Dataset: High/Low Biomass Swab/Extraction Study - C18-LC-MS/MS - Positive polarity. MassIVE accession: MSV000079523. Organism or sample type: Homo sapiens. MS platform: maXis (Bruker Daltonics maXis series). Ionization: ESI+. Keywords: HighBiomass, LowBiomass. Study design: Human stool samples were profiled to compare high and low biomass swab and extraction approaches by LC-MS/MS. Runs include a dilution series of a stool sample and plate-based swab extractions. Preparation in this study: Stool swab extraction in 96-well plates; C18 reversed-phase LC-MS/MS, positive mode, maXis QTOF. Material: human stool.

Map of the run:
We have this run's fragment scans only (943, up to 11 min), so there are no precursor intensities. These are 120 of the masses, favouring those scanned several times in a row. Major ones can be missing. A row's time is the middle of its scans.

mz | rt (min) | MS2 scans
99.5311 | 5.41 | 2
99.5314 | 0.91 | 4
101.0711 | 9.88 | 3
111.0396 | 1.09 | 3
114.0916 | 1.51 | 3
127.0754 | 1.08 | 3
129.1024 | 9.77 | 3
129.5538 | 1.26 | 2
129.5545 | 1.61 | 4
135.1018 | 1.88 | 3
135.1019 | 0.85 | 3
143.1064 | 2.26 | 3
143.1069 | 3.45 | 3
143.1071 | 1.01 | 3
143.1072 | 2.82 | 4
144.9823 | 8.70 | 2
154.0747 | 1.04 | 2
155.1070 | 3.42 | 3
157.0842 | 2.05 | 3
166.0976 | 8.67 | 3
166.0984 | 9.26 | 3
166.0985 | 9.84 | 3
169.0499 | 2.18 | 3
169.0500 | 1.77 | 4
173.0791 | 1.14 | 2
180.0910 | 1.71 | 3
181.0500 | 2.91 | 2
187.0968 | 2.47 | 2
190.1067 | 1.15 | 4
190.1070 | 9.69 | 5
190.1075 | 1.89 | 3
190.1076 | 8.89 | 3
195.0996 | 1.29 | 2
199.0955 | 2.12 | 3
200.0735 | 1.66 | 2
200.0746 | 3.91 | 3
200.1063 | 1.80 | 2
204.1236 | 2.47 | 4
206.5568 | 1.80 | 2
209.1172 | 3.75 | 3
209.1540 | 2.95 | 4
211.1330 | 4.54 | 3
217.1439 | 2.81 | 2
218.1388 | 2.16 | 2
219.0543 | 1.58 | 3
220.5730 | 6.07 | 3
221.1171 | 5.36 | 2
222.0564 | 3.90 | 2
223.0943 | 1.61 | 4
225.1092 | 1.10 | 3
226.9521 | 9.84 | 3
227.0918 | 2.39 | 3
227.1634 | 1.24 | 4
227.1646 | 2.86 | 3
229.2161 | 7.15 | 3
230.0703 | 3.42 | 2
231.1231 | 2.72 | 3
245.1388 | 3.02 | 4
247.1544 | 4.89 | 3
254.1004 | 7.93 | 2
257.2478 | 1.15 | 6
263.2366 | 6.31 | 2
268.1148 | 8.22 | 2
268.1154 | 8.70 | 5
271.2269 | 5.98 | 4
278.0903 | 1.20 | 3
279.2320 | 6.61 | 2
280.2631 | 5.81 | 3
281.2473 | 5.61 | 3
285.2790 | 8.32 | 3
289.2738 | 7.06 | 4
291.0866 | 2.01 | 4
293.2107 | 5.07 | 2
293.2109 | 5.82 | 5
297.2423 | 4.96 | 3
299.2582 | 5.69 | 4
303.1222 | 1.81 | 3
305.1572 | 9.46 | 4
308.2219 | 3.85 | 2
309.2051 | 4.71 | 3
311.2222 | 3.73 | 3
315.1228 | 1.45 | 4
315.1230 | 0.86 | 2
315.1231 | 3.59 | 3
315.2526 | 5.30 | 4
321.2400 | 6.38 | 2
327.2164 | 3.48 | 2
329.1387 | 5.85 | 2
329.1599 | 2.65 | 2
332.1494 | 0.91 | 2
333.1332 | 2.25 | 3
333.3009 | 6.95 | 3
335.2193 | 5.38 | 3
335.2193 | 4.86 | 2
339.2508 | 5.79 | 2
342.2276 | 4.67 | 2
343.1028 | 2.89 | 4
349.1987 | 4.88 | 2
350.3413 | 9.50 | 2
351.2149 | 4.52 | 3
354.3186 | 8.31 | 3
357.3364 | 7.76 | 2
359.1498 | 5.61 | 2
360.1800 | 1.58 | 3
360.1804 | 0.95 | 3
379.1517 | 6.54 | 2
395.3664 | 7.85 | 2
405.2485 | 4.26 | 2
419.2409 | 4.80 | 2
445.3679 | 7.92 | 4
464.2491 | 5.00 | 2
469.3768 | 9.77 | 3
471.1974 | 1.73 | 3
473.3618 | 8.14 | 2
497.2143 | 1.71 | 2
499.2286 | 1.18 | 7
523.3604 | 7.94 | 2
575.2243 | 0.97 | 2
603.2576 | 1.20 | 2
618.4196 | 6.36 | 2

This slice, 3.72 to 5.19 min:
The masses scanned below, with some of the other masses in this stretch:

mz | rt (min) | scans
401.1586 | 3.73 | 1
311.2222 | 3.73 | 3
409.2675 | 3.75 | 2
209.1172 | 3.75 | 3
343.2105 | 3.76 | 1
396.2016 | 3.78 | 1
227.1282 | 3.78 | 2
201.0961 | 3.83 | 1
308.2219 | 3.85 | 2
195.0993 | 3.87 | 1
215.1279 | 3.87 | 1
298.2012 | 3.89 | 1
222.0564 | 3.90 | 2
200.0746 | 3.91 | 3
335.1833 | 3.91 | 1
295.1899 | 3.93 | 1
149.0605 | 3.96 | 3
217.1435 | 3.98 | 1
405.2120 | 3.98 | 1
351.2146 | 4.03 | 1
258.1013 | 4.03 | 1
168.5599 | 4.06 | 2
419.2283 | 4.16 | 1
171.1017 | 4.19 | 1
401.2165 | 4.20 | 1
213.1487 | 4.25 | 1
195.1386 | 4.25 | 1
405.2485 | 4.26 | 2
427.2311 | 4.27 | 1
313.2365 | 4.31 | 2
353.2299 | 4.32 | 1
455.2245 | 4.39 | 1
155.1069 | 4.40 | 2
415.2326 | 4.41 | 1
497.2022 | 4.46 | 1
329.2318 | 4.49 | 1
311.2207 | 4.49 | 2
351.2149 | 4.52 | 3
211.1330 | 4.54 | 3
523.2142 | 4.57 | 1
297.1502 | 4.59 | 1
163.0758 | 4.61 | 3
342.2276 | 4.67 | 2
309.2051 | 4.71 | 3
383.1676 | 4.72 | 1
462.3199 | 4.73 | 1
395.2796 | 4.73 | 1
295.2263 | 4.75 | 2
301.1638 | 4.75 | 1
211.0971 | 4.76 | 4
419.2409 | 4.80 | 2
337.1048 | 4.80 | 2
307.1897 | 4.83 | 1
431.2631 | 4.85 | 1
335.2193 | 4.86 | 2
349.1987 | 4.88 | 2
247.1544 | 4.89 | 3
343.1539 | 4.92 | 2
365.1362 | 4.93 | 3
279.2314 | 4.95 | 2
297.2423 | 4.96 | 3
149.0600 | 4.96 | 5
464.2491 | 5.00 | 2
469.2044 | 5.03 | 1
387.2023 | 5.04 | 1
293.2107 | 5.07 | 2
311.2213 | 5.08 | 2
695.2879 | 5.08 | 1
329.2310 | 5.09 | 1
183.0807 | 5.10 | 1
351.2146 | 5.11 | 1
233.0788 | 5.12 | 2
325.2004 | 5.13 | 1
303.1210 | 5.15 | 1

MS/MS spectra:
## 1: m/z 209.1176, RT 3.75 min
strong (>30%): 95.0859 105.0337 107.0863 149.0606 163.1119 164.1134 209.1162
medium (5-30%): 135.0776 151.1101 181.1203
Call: Composition C12H17O3+; not identified further.

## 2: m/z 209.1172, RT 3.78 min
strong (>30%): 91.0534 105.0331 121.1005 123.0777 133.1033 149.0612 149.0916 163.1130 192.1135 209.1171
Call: Composition C12H17O3+; not identified further. Some main peaks are unassigned, so the spectrum may be mixed.

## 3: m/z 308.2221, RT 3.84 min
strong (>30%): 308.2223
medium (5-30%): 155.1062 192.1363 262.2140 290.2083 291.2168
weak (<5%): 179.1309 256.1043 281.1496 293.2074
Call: Tentative composition C18H30NO3+.

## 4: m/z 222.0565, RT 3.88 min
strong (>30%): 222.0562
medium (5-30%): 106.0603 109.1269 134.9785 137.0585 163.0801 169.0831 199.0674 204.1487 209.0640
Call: Composition C9H13NNaO2S+; not identified further. This ion alone may not settle the call.

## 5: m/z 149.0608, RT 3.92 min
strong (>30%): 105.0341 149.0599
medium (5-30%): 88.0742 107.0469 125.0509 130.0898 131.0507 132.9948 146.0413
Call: Likely formula C9H8O2 ([M+H]+, ion C9H9O2+).

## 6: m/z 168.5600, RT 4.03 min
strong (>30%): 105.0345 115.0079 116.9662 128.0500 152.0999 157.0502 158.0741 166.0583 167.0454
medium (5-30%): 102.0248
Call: No confident formula. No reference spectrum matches.

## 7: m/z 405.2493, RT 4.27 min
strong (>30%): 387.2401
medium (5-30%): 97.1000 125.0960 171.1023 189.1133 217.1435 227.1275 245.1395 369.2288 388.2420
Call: Tentative composition C20H37O8+.
Fragment ions:
m/z 387.2401 C20H35O7+ (loss of H2O)
m/z 369.2288 C20H33O6+ (loss of 2 H2O)
m/z 245.1395 C12H21O5+
m/z 227.1275 C12H19O4+
m/z 217.1435 C11H21O4+
m/z 189.1133 C9H17O4+
m/z 171.1023 C9H15O3+
m/z 125.0960 C8H13O+
m/z 97.1000 C7H13+

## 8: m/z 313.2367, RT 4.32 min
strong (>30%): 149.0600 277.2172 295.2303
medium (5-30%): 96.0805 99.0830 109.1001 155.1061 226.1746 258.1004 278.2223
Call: Tentative composition C18H33O4+.

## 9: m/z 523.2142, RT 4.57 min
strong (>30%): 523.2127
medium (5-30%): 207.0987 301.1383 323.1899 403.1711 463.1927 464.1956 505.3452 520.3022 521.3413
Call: Neutral losses: C2H4O2 to 463.1927. No confident formula. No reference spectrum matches.

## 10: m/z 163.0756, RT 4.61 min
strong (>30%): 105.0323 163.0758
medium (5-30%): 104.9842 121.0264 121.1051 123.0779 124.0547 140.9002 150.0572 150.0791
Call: Tentative composition C10H11O2+.

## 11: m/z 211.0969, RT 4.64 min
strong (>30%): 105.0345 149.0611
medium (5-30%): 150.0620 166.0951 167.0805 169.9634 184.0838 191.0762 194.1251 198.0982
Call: Tentative composition C11H15O4+. Some main peaks are unassigned, so the spectrum may be mixed.

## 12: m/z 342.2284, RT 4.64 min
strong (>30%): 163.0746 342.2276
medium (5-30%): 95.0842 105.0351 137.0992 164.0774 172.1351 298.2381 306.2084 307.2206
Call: Tentative composition C18H32NO5+.
Fragment ions:
m/z 342.2276 precursor
m/z 306.2084 C18H28NO3+ (loss of 2 H2O)
m/z 298.2381 C17H32NO3+ (loss of CO2)
m/z 163.0746 C10H11O2+
m/z 95.0842 C7H11+

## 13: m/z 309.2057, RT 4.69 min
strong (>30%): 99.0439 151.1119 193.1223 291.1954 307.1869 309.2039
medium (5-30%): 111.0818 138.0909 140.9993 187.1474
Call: Tentative composition C18H29O4+. Some main peaks are unassigned, so the spectrum may be mixed.

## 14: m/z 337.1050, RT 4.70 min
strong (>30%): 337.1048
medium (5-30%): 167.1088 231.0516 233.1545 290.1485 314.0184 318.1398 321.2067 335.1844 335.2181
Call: Tentative composition C18H18NaO5+. This ion alone may not settle the call.

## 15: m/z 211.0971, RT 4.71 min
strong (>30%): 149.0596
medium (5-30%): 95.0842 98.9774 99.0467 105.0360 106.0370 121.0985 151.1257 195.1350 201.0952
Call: Likely formula C11H14O4 ([M+H]+, ion C11H15O4+).
Ranked candidates for C11H14O4 [M+H]+:
0.38 2-(2-Hydroxyethoxy)ethyl benzoate, O=C(OCCOCCO)c1ccccc1
0.62 none of these
Fragment ions:
m/z 149.0596 C9H9O2+ (loss of C2H6O2)
m/z 95.0842 C7H11+

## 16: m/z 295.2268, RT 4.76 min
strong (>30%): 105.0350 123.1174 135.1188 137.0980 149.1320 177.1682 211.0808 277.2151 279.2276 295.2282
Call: Composition C18H31O3+; not identified further. Some main peaks are unassigned, so the spectrum may be mixed.

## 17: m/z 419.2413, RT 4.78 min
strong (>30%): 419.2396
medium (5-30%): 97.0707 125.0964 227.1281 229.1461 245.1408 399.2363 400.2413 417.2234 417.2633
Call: Neutral losses: HF to 399.2363. No confident formula. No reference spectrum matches.

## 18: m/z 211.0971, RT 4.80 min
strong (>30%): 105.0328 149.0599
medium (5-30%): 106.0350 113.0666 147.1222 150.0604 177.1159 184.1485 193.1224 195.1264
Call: Tentative composition C11H15O4+. Some main peaks are unassigned, so the spectrum may be mixed.

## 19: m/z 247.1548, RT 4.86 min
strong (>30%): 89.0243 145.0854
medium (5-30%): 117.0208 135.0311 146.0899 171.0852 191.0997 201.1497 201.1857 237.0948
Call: Tentative composition C12H23O5+.
Ranked candidates for C12H22O5 [M+H]+:
0.16 butyl 2-(2-butoxy-2-oxoethoxy)acetate, CCCCOC(=O)COCC(=O)OCCCC
0.10 dibutyl (s)-malate, CCCCOC(=O)CC(O)C(=O)OCCCC
0.74 none of these
Fragment ions:
m/z 201.1497 C11H21O3+ (loss of CH2O2)
m/z 145.0854 C7H13O3+
m/z 89.0243 C3H5O3+

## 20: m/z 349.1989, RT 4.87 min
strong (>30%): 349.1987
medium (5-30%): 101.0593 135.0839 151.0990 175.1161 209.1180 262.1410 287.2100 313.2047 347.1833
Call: Tentative composition C18H30NaO5+. This ion alone may not settle the call.

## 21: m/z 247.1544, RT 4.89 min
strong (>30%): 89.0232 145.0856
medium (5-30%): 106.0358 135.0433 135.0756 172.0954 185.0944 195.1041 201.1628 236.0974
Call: Tentative composition C12H23O5+. Some main peaks are unassigned, so the spectrum may be mixed.

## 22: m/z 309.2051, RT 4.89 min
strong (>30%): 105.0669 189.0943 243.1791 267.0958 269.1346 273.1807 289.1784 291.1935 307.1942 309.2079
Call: Tentative composition C18H29O4+. A better scan would help confirm this. Some main peaks are unassigned, so the spectrum may be mixed.

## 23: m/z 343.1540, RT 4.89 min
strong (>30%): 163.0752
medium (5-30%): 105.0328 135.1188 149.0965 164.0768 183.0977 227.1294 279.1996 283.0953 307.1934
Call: Likely formula C20H22O5 ([M+H]+, ion C20H23O5+).
Ranked candidates for C20H22O5 [M+H]+:
0.43 Di(propylene glycol) dibenzoate, CC(COCC(C)OC(=O)c1ccccc1)OC(=O)c1ccccc1
0.12 3-(3-benzoyloxypropoxy)propyl benzoate, O=C(OCCCOCCCOC(=O)c1ccccc1)c1ccccc1
0.06 2-(2-benzoyloxypropoxy)propyl benzoate, CC(COC(=O)c1ccccc1)OCC(C)OC(=O)c1ccccc1
0.39 none of these
Fragment ions:
m/z 283.0953 C17H15O4+ (loss of C3H8O)
m/z 227.1294 C12H19O4+
m/z 163.0752 C10H11O2+
m/z 149.0965 C10H13O+
m/z 105.0328 C7H5O+

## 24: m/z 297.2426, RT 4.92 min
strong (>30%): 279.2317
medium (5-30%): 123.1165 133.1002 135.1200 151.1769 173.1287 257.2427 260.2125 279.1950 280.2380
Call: A weak lead: FA 18:2;O, C18H32O3, [M+H]+. Some main peaks are unassigned, so the spectrum may be mixed.

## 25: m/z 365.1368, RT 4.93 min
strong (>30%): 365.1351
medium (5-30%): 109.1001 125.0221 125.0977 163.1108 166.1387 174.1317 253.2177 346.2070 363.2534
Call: Composition C20H22NaO5+; not identified further. This ion alone may not settle the call. Some main peaks are unassigned, so the spectrum may be mixed.

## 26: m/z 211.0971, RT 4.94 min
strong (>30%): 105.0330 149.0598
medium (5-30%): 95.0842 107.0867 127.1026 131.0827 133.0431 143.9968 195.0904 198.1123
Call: Likely formula C11H14O4 ([M+H]+, ion C11H15O4+).
Ranked candidates for C11H14O4 [M+H]+:
0.10 2-(2-Hydroxyethoxy)ethyl benzoate, O=C(OCCOCCO)c1ccccc1
0.90 none of these
Fragment ions:
m/z 149.0598 C9H9O2+ (loss of C2H6O2)
m/z 107.0867 C8H11+
m/z 105.0330 C7H5O+
m/z 95.0842 C7H11+

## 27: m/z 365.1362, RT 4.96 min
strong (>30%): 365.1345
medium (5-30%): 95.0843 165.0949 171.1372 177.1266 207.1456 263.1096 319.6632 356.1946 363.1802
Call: Tentative composition C20H22NaO5+. This ion alone may not settle the call.

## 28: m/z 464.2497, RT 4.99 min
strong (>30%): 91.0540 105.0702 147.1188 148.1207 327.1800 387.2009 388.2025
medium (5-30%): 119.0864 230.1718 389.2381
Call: Tentative composition C21H38NO10+. The call may need more than this one scan.

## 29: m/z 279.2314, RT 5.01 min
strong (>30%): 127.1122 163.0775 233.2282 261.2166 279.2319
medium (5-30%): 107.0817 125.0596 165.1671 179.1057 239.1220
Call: Tentative composition C18H31O2+. Some main peaks are unassigned, so the spectrum may be mixed.

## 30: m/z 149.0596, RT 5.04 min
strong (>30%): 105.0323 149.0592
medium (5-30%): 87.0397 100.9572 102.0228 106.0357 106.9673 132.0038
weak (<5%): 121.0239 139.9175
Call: Tentative composition C9H9O2+.

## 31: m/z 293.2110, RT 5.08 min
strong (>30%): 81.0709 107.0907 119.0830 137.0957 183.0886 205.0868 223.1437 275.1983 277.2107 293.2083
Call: Tentative composition C18H29O3+. Some main peaks are unassigned, so the spectrum may be mixed.

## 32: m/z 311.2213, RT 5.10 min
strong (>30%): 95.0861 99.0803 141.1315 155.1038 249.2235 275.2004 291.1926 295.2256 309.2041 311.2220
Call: Tentative composition C18H31O4+. Some main peaks are unassigned, so the spectrum may be mixed.

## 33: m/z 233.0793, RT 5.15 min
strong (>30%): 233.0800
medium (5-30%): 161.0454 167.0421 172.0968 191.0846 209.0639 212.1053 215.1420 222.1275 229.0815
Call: Tentative composition C11H14NaO4+. This ion alone may not settle the call.

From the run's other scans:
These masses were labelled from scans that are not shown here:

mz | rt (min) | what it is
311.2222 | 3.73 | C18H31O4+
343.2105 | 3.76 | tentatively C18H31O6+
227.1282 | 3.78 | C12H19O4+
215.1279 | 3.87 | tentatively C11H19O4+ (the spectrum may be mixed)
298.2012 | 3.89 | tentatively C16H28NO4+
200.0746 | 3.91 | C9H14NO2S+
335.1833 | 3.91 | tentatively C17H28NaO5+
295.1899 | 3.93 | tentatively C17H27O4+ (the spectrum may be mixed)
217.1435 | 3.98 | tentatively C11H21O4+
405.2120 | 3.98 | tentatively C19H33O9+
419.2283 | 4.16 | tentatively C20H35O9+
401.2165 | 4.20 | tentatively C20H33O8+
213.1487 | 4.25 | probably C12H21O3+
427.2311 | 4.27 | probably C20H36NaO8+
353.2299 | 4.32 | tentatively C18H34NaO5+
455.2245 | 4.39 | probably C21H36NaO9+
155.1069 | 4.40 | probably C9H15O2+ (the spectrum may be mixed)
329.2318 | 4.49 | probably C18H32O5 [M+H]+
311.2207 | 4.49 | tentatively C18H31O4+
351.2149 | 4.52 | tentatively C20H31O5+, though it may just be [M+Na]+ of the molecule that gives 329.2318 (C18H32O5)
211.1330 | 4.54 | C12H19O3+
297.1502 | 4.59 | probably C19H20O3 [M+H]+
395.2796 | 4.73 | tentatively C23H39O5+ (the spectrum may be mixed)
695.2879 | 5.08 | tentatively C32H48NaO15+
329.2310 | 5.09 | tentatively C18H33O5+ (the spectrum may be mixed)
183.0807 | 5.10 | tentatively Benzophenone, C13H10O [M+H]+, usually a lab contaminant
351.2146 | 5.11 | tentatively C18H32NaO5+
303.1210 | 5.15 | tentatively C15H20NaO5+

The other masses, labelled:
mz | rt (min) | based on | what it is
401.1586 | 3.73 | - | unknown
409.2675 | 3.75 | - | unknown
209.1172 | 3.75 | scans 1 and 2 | probably C12H17O3+
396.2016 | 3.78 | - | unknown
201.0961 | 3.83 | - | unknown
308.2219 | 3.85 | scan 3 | tentatively C18H30NO3+
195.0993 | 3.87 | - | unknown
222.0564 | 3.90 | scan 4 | probably C9H13NNaO2S+
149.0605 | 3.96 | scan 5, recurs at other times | probably C9H8O2 [M+H]+ (perhaps background, or a peak's tail)
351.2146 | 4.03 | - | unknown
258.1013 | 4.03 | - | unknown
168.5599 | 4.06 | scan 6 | unknown
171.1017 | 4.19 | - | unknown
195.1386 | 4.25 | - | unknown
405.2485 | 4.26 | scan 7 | tentatively C20H37O8+
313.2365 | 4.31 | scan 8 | tentatively C18H33O4+
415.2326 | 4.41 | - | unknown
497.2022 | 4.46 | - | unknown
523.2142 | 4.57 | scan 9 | unknown
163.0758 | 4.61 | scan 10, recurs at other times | tentatively C10H11O2+ (perhaps background, or a peak's tail)
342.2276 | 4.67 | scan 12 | tentatively C18H32NO5+
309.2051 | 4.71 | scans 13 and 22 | tentatively C18H29O4+ (the spectrum may be mixed)
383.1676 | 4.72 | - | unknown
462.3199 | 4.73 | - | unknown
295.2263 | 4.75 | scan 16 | probably C18H31O3+ (the spectrum may be mixed)
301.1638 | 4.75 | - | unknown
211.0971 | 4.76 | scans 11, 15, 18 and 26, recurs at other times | probably C11H14O4 [M+H]+ (perhaps background, or a peak's tail)
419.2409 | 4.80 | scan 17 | unknown
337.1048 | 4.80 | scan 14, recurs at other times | tentatively C18H18NaO5+ (perhaps background, or a peak's tail)
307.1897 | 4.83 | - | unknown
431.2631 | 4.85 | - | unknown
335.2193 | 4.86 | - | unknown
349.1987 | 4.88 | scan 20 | tentatively C18H30NaO5+
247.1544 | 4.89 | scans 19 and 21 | tentatively C12H23O5+
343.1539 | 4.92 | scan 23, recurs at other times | probably C20H22O5 [M+H]+ (perhaps background, or a peak's tail)
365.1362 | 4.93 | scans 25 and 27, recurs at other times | probably C20H22NaO5+ (the spectrum may be mixed) (perhaps background, or a peak's tail)
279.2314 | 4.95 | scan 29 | tentatively C18H31O2+ (the spectrum may be mixed)
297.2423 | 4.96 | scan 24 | tentatively FA 18:2;O, C18H32O3 [M+H]+ (the spectrum may be mixed)
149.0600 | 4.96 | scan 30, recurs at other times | tentatively C9H9O2+ (perhaps background, or a peak's tail)
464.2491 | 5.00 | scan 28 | tentatively C21H38NO10+
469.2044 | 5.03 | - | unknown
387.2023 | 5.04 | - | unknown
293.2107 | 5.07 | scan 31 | tentatively C18H29O3+ (the spectrum may be mixed)
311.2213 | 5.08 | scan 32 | tentatively C18H31O4+ (the spectrum may be mixed)
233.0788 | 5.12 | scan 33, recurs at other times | tentatively C11H14NaO4+ (perhaps background, or a peak's tail)
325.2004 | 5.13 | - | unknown